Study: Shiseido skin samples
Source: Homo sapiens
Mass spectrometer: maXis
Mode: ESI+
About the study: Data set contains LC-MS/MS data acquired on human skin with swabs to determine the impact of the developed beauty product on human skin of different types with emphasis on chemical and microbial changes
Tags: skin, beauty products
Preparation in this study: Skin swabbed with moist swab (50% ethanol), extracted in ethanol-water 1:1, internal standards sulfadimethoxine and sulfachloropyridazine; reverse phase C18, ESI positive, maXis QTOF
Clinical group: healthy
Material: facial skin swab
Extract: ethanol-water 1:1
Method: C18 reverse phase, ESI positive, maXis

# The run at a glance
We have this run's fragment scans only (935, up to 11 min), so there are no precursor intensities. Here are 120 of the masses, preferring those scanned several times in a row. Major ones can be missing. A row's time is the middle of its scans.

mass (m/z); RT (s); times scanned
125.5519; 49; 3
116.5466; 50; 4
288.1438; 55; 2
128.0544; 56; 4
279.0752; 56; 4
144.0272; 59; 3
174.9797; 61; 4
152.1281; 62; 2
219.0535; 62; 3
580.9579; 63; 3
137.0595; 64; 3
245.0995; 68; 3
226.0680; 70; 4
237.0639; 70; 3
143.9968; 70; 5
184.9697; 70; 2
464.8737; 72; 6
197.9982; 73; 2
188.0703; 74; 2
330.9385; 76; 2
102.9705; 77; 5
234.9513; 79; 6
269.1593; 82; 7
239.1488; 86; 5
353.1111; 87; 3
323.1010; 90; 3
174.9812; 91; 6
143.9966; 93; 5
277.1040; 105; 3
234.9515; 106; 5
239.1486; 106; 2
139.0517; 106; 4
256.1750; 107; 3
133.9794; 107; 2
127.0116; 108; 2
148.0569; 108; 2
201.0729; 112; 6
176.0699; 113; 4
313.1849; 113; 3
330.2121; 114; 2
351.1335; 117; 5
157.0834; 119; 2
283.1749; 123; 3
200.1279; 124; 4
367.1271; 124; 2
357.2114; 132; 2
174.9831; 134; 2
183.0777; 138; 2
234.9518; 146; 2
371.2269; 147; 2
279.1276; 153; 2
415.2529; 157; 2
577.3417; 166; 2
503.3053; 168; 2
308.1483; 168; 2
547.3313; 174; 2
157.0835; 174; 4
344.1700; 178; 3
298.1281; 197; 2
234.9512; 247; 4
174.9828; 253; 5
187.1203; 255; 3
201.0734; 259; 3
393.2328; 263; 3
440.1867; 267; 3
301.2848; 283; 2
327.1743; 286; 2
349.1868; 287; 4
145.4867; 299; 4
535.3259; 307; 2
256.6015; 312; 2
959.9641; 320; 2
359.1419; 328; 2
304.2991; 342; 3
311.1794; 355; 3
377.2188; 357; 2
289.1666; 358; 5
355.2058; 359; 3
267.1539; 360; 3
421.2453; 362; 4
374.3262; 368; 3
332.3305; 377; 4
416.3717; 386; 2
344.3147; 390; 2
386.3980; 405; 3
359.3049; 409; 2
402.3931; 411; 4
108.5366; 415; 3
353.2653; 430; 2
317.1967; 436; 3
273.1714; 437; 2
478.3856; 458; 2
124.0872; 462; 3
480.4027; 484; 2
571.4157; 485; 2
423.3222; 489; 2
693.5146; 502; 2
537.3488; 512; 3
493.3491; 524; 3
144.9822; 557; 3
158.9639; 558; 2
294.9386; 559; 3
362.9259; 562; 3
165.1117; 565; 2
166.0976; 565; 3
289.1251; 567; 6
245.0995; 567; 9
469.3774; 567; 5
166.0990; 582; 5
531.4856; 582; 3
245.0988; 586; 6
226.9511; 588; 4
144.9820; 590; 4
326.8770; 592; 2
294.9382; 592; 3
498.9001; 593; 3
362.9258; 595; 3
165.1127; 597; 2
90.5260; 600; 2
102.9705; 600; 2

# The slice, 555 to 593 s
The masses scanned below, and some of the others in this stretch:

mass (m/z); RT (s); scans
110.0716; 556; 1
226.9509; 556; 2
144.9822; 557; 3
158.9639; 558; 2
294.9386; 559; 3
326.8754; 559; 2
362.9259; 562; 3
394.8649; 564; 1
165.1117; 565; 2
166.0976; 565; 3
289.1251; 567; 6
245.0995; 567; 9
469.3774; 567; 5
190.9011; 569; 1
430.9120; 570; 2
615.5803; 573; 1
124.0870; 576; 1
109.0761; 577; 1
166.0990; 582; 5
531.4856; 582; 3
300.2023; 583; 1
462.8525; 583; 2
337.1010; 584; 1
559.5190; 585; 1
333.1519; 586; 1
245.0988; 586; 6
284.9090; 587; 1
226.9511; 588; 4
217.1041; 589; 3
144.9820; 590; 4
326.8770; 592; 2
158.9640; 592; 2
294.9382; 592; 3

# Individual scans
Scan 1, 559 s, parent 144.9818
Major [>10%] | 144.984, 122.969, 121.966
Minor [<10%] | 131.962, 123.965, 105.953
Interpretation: Likely inorganic or metal-containing ion. Estimated probability 0.80.

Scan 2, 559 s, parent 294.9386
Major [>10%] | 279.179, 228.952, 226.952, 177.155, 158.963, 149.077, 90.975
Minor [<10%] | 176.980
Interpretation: Likely salt cluster ion. Estimated probability 0.97.

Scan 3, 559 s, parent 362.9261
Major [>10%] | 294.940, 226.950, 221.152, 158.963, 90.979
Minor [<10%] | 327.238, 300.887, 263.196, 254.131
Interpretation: Likely salt cluster ion. Estimated probability 0.80.

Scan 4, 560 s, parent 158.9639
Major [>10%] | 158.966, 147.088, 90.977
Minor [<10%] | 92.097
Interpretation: Likely salt cluster ion. This scan alone may not settle the call. Estimated probability 0.95.

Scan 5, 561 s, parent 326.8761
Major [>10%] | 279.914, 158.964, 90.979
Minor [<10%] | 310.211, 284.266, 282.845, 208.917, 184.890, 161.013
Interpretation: Likely inorganic or metal-containing ion. This scan alone may not settle the call. Estimated probability 0.76.

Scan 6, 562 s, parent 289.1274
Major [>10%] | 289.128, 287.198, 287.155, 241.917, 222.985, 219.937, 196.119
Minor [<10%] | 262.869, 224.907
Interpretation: Ion formula probably C14H17N4O3+. This scan alone may not settle the call.

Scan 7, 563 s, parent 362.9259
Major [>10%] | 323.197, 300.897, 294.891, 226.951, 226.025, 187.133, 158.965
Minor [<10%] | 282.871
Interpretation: Likely salt cluster ion. This scan alone may not settle the call. Estimated probability 0.72.

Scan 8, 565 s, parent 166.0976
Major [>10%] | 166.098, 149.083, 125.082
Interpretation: The ion is C8H12N3O+. This scan alone may not settle the call.

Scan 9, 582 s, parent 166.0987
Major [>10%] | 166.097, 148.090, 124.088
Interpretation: Ion C8H12N3O+, likely [M+H]+ of C8H11N3O; structure open. This scan alone may not settle the call. Estimated probability 0.86.
Peak assignments: 124.088 = C6H10N3+ loss of C2H2O; 166.097 = precursor
Candidates for C8H11N3O [M+H]+, with the chance of each: N-(4,6-dimethylpyrimidin-2-yl)acetamide, CC(=O)Nc1nc(C)cc(C)n1 (31%); N-(2,4-diaminophenyl)acetamide, CC(=O)Nc1ccc(N)cc1N (4%); none of these (65%)

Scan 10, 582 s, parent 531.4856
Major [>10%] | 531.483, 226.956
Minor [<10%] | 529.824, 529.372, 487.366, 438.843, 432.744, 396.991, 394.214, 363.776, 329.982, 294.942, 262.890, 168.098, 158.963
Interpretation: The ion is C32H64N2NaO2+. This ion alone may not settle the call.

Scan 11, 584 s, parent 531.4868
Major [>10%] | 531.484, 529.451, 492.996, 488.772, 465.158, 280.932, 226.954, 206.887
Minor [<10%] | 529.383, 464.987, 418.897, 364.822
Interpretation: The ion is C32H64N2NaO2+. This ion alone may not settle the call. Much of the strong signal is not assigned to this ion.

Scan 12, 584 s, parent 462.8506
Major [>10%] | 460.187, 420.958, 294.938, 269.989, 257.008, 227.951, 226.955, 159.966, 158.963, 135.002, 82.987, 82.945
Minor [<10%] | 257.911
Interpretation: Likely inorganic or metal-containing ion. This scan alone may not settle the call. Estimated probability 0.60.

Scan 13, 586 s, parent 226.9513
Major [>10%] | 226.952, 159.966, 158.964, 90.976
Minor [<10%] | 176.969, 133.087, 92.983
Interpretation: Likely salt cluster ion. This scan alone may not settle the call. Estimated probability 0.95.

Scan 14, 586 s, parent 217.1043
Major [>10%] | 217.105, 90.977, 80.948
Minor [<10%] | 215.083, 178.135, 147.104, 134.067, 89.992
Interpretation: Likely inorganic or metal-containing ion. This scan alone may not settle the call. Estimated probability 0.78.

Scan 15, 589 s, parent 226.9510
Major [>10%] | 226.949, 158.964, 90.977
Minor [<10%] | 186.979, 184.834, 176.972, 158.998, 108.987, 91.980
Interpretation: Likely salt cluster ion. This scan alone may not settle the call. Estimated probability 0.95.

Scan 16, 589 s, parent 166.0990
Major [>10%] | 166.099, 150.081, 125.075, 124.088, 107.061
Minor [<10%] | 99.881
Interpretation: Ion formula probably C8H12N3O+. This scan alone may not settle the call.

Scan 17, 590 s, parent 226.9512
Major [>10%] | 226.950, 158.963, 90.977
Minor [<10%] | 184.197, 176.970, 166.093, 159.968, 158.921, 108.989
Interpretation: Likely salt cluster ion. This scan alone may not settle the call. Estimated probability 0.95.

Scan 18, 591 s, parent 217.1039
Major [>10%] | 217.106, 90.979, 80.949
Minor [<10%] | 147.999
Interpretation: Likely inorganic or metal-containing ion. This scan alone may not settle the call. Estimated probability 0.78.

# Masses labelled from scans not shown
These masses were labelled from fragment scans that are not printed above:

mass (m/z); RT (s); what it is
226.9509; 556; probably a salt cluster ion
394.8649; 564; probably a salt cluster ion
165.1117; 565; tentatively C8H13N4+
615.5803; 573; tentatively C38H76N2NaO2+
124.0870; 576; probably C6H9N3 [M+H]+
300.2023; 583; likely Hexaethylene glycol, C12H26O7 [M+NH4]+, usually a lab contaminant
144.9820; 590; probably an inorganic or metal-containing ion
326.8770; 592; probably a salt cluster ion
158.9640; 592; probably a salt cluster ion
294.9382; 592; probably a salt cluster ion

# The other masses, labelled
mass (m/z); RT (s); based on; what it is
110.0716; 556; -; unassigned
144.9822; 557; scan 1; probably an inorganic or metal-containing ion
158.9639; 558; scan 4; probably a salt cluster ion
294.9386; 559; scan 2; probably a salt cluster ion
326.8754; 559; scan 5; probably an inorganic or metal-containing ion
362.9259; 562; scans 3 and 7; probably a salt cluster ion
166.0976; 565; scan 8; probably C8H12N3O+
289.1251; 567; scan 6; tentatively C14H17N4O3+
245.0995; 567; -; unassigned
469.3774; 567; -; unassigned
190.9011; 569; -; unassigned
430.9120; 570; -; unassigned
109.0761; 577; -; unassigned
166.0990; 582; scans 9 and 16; probably C8H11N3O [M+H]+
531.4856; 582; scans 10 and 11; probably C32H64N2NaO2+
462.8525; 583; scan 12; probably an inorganic or metal-containing ion
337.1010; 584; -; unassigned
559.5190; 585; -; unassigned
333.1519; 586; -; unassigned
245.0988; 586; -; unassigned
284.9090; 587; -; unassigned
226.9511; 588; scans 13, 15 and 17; probably a salt cluster ion
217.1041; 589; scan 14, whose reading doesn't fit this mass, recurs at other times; unassigned (perhaps background, or a peak's tail)